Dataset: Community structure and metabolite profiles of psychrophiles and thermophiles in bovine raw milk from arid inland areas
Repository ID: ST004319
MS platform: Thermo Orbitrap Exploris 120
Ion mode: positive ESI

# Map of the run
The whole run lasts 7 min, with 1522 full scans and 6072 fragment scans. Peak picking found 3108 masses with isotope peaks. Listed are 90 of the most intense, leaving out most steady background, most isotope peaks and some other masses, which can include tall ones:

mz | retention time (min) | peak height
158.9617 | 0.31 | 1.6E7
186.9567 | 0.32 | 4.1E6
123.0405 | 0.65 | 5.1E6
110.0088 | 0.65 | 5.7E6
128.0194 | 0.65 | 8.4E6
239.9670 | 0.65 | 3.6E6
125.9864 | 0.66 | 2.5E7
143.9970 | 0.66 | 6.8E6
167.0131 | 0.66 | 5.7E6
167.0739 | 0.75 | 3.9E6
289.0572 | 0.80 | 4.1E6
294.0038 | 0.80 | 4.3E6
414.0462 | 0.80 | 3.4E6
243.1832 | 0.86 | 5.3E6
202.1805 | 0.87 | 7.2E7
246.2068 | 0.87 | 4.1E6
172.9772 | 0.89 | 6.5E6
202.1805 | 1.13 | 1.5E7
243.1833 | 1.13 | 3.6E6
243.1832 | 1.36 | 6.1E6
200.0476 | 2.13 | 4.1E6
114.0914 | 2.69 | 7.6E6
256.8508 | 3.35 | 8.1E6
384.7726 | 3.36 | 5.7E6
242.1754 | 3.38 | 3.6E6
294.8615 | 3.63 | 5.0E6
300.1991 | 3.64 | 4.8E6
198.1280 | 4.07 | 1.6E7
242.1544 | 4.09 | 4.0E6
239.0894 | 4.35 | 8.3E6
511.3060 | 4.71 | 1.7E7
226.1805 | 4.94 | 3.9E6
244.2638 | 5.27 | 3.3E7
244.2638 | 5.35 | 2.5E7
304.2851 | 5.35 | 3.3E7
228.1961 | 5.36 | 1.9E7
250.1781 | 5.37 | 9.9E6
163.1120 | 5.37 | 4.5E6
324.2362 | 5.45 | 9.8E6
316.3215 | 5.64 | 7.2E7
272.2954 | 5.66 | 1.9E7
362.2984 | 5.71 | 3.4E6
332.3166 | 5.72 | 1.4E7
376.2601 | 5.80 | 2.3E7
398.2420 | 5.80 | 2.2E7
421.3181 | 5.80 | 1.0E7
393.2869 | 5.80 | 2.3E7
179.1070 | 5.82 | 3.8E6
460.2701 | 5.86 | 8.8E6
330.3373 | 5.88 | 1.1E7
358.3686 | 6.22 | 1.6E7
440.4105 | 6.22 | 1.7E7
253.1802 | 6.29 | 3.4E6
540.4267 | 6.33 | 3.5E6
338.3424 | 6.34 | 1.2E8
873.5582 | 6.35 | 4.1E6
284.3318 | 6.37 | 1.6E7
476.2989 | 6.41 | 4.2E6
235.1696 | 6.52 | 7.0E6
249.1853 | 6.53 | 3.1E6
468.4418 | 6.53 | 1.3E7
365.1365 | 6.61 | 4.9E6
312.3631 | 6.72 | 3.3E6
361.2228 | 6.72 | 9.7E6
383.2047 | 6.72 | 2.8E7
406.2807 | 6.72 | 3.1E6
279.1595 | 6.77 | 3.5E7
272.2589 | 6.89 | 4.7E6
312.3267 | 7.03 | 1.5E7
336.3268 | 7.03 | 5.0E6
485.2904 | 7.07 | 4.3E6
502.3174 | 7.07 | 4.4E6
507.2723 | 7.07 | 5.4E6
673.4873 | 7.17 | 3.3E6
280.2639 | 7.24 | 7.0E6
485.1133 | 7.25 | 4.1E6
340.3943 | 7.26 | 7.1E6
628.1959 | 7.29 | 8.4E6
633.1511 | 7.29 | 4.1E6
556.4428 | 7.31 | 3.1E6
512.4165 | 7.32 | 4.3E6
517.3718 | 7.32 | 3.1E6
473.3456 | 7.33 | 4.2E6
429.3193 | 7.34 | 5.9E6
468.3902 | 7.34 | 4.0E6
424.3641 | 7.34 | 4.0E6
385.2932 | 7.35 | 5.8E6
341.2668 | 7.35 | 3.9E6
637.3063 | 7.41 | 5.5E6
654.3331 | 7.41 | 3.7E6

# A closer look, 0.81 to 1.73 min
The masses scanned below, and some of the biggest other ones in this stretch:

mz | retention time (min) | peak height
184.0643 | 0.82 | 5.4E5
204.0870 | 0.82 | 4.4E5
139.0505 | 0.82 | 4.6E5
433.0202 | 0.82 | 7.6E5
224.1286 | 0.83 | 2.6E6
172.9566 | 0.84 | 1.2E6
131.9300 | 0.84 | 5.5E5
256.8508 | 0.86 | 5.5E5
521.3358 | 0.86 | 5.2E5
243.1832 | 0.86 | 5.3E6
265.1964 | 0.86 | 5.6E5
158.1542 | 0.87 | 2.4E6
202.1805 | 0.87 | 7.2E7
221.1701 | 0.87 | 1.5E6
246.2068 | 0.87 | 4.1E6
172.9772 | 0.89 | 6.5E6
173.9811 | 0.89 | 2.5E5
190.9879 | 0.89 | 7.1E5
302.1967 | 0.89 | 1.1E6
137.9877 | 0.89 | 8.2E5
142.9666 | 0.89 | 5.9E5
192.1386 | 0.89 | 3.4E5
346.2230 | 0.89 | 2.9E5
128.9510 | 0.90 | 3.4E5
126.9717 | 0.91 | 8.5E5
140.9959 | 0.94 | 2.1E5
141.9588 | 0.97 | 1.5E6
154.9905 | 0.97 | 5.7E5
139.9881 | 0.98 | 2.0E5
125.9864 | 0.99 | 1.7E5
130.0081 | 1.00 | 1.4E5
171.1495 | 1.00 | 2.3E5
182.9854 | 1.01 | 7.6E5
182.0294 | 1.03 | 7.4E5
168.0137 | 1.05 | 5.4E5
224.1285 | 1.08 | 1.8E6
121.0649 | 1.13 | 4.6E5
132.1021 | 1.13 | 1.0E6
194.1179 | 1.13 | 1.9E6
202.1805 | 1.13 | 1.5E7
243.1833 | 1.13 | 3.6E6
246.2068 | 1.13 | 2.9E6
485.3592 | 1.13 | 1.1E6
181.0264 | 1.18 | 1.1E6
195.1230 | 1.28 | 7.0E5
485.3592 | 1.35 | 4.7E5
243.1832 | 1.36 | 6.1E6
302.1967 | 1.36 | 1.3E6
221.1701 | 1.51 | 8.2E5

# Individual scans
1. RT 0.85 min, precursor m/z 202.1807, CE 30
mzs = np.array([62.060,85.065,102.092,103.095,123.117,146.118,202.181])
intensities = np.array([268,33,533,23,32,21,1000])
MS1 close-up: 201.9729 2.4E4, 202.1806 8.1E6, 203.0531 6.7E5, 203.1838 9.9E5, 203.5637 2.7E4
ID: [M+H]+ of 4-Hydroxy-1-(2-hydroxyethyl)-2,2,6,6-tetramethylpiperidine (C11H23NO2); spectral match. CC1(C)CC(O)CC(C)(C)N1CCO.
Peak assignments:
- m/z 62.060 C2H8NO+
- m/z 85.065 C5H9O+
- m/z 102.092 C5H12NO+
- m/z 123.117 C9H15+
- m/z 146.118 C7H16NO2+ (C4H8 lost)
- m/z 202.181 precursor

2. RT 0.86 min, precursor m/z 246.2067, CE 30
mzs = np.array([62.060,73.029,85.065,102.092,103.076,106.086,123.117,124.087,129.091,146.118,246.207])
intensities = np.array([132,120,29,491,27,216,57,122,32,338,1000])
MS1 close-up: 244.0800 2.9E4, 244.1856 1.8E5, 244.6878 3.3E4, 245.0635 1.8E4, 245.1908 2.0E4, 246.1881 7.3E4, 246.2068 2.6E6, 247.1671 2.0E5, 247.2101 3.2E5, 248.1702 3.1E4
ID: Ion C13H28NO3+, likely [M+H]+ of C13H27NO3; structure open.
Candidates for C13H27NO3 [M+H]+, with the chance of each:
- CC1(C)CC(O)CC(C)(C)N1CCOCCO (in silico): 0.18
- CC1(C)CC(OCCO)CC(C)(C)N1CCO: 0.05
- CC(C)(O)CON1C(C)(C)CC(O)CC1(C)C: 0.03
- something else: 0.74
Peak assignments:
- m/z 62.060 C2H8NO+
- m/z 73.029 C3H5O2+
- m/z 85.065 C5H9O+
- m/z 102.092 C5H12NO+
- m/z 103.076 C5H11O2+
- m/z 106.086 C4H12NO2+
- m/z 123.117 C9H15+
- m/z 129.091 C7H13O2+
- m/z 146.118 C7H16NO2+
- m/z 246.207 precursor

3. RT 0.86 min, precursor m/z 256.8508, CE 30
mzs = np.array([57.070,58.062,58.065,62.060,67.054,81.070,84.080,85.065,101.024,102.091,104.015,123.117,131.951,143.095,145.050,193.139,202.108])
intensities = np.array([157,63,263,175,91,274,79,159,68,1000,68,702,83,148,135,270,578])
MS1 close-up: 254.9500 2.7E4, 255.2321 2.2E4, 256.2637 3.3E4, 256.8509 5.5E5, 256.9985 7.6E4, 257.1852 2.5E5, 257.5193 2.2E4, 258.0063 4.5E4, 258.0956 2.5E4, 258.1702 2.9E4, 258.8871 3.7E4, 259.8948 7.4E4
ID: Likely multiply charged ion. Another ion of the same compound would help confirm this.

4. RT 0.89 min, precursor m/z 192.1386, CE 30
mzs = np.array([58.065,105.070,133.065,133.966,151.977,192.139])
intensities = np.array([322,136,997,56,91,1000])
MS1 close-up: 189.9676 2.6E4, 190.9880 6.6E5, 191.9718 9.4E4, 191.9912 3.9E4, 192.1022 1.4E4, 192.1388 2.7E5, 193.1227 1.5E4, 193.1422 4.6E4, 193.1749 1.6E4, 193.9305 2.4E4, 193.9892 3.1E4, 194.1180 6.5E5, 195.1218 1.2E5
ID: Composition C12H18NO+; not identified further.
Peak assignments:
- m/z 58.065 C3H8N+
- m/z 105.070 C8H9+ (C4H9NO lost)
- m/z 133.065 C9H9O+ (C3H9N lost)
- m/z 192.139 precursor

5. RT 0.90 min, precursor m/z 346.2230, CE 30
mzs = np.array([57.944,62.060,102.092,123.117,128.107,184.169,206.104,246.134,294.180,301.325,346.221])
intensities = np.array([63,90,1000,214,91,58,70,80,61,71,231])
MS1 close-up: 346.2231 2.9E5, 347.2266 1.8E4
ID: Ion C17H32NO6+, likely [M+H]+ of C17H31NO6; structure open.
Candidates for C17H31NO6 [M+H]+, with the chance of each:
- CC1(C)CC(OC(=O)CCC(=O)OCCO)CC(C)(C)N1CCO (in silico): 0.16
- CC1(C)CC(OCCOC(=O)CCC(=O)O)CC(C)(C)N1CCO (in silico): 0.05
- something else: 0.79
Peak assignments:
- m/z 62.060 C2H8NO+
- m/z 102.092 C5H12NO+
- m/z 123.117 C9H15+
- m/z 128.107 C7H14NO+
- m/z 246.134 C11H20NO5+
- m/z 346.221 precursor

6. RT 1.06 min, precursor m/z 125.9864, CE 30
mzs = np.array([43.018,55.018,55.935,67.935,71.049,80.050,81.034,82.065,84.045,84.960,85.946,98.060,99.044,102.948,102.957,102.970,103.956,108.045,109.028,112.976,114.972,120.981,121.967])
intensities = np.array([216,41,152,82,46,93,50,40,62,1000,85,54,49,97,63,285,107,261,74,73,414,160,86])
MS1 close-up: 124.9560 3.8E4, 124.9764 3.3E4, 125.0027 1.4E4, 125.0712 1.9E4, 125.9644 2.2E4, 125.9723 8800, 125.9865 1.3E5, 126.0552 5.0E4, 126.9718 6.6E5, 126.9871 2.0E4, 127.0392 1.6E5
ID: Likely inorganic or metal-containing ion. A better scan would help confirm this.

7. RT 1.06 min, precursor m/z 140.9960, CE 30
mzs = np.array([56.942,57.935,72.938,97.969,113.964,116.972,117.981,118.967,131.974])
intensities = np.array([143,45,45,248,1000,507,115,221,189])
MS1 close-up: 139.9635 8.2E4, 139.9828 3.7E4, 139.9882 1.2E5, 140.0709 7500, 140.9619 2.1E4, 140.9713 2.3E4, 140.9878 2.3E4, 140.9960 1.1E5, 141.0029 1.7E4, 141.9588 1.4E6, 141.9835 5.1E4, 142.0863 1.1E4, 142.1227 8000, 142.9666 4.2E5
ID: Likely inorganic or metal-containing ion.

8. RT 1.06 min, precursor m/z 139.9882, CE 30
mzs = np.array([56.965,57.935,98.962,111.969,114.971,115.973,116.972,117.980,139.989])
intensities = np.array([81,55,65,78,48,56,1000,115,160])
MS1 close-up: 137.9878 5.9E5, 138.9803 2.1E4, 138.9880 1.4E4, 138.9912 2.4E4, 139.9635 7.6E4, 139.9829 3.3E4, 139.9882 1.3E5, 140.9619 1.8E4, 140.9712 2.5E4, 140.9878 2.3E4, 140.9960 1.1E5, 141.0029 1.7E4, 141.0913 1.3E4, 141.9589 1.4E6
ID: Likely inorganic or metal-containing ion.

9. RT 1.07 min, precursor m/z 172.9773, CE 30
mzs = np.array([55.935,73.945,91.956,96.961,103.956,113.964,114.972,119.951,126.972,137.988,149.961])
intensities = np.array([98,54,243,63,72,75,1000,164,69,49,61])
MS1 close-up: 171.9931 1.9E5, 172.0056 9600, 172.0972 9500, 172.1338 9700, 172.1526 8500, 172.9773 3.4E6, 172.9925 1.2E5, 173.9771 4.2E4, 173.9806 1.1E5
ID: Likely inorganic or metal-containing ion.

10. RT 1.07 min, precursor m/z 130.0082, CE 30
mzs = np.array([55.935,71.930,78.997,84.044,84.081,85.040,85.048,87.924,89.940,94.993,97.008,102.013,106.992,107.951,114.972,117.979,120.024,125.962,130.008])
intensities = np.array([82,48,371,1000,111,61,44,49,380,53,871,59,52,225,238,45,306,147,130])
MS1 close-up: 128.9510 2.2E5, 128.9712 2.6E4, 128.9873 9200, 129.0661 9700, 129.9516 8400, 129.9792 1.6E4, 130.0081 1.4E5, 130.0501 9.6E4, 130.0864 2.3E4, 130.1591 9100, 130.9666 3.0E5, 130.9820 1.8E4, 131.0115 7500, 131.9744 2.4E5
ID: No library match. Formula: undetermined. The spectrum may be mixed.

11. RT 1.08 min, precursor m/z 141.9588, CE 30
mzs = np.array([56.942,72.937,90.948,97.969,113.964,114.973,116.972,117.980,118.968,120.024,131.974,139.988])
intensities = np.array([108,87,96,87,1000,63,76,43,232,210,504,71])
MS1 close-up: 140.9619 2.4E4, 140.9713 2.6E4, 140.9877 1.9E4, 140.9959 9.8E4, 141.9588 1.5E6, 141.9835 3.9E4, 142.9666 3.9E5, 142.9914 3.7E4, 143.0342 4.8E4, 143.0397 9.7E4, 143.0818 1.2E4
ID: Likely inorganic or metal-containing ion.

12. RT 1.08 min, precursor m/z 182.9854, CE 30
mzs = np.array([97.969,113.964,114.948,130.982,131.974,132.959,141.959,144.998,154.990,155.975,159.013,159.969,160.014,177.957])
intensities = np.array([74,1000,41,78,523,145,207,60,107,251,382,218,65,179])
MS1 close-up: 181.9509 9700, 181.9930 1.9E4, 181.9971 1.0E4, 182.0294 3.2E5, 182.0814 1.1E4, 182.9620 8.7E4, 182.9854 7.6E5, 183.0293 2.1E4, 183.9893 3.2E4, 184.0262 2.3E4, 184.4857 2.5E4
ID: Likely inorganic or metal-containing ion.

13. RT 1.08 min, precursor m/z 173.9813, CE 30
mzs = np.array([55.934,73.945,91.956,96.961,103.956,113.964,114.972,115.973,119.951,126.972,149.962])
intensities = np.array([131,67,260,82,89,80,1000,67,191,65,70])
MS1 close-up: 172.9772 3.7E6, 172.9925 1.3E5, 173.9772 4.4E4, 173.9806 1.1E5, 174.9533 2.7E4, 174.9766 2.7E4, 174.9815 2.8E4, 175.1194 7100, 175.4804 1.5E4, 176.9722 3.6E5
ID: Likely inorganic or metal-containing ion.

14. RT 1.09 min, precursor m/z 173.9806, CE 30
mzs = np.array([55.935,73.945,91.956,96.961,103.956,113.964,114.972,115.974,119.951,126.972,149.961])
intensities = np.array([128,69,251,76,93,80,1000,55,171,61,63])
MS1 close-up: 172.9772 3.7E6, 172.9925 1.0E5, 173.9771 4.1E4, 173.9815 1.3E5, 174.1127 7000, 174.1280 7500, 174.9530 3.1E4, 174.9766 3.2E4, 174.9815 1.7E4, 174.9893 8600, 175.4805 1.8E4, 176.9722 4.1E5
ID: Likely inorganic or metal-containing ion.

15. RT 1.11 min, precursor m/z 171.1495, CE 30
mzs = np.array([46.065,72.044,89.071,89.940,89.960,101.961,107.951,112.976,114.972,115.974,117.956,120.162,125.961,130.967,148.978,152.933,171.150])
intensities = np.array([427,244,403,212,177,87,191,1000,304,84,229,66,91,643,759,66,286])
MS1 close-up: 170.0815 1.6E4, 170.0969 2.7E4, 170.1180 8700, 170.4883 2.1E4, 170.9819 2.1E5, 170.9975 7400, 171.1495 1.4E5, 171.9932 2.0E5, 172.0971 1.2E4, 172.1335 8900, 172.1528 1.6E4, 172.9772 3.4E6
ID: Composition C9H19N2O+; not identified further. A better scan would help confirm this. Much of the strong signal is not assigned to this ion. The spectrum may be mixed.

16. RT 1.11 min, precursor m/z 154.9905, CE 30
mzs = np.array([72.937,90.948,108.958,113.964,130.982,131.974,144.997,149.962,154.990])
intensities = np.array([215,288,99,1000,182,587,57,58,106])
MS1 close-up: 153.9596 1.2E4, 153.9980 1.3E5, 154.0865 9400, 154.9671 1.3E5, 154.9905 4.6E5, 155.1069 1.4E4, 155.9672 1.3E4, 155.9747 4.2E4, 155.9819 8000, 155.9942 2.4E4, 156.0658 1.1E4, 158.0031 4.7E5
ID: Likely inorganic or metal-containing ion.

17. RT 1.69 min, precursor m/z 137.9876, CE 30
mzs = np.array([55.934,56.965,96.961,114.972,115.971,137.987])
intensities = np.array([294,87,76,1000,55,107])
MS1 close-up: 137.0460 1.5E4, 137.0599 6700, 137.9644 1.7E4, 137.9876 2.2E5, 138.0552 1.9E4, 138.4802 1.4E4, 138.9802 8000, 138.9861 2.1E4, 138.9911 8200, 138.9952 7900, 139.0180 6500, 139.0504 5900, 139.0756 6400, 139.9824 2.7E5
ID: Likely inorganic or metal-containing ion.

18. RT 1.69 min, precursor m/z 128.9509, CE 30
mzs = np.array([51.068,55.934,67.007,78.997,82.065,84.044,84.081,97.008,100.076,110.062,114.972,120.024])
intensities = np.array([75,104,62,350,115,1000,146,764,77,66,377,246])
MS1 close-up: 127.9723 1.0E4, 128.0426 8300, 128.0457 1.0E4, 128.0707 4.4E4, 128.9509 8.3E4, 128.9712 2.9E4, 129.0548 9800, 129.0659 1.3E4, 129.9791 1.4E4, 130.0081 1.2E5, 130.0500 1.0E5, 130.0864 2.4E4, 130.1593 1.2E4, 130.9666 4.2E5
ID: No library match. Formula: undetermined.

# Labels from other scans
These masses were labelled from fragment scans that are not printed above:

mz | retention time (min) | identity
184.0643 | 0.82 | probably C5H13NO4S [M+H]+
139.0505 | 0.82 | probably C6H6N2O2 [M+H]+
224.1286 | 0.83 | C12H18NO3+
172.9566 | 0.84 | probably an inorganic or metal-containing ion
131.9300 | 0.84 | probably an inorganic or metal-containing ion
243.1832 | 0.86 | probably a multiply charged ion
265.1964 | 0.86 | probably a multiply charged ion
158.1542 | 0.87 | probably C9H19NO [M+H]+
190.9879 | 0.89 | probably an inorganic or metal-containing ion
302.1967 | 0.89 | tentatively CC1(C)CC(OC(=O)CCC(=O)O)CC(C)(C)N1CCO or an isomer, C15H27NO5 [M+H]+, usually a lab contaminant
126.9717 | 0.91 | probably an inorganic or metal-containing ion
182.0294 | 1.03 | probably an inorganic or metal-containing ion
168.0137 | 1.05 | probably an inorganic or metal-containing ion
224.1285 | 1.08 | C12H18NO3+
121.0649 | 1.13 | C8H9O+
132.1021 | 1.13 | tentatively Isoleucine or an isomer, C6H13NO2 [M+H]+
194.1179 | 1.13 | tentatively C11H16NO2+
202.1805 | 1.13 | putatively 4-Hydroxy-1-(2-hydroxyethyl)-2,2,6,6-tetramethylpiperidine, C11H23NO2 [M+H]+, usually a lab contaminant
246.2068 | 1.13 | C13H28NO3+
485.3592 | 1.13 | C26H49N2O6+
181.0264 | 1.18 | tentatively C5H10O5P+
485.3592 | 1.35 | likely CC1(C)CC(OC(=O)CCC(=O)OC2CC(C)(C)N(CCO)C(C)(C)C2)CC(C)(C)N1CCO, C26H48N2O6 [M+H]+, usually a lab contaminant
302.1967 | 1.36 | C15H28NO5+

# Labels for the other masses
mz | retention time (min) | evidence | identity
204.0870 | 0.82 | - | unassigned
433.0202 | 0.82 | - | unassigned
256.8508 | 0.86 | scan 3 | probably a multiply charged ion
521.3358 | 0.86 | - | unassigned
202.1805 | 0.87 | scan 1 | putatively 4-Hydroxy-1-(2-hydroxyethyl)-2,2,6,6-tetramethylpiperidine, C11H23NO2 [M+H]+, usually a lab contaminant
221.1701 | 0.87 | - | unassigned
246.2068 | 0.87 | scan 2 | probably C13H27NO3 [M+H]+
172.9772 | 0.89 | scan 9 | probably an inorganic or metal-containing ion
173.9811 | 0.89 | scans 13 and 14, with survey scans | probably an isotope peak of 172.9772
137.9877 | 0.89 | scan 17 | probably an inorganic or metal-containing ion
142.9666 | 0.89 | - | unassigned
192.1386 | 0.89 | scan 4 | C12H18NO+
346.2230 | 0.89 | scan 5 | probably C17H31NO6 [M+H]+
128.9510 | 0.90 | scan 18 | unassigned
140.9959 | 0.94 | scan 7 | probably an inorganic or metal-containing ion
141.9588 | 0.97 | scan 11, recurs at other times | probably an inorganic or metal-containing ion (perhaps background, or a peak's tail)
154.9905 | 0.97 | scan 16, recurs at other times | probably an inorganic or metal-containing ion (perhaps background, or a peak's tail)
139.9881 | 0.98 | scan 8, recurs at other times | probably an inorganic or metal-containing ion (perhaps background, or a peak's tail)
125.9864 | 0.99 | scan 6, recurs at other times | probably an inorganic or metal-containing ion (perhaps background, or a peak's tail)
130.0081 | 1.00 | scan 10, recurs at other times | unassigned (perhaps background, or a peak's tail)
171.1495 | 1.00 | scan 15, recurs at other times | probably C9H19N2O+ (the spectrum may be mixed) (perhaps background, or a peak's tail)
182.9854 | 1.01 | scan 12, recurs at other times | probably an inorganic or metal-containing ion (perhaps background, or a peak's tail)
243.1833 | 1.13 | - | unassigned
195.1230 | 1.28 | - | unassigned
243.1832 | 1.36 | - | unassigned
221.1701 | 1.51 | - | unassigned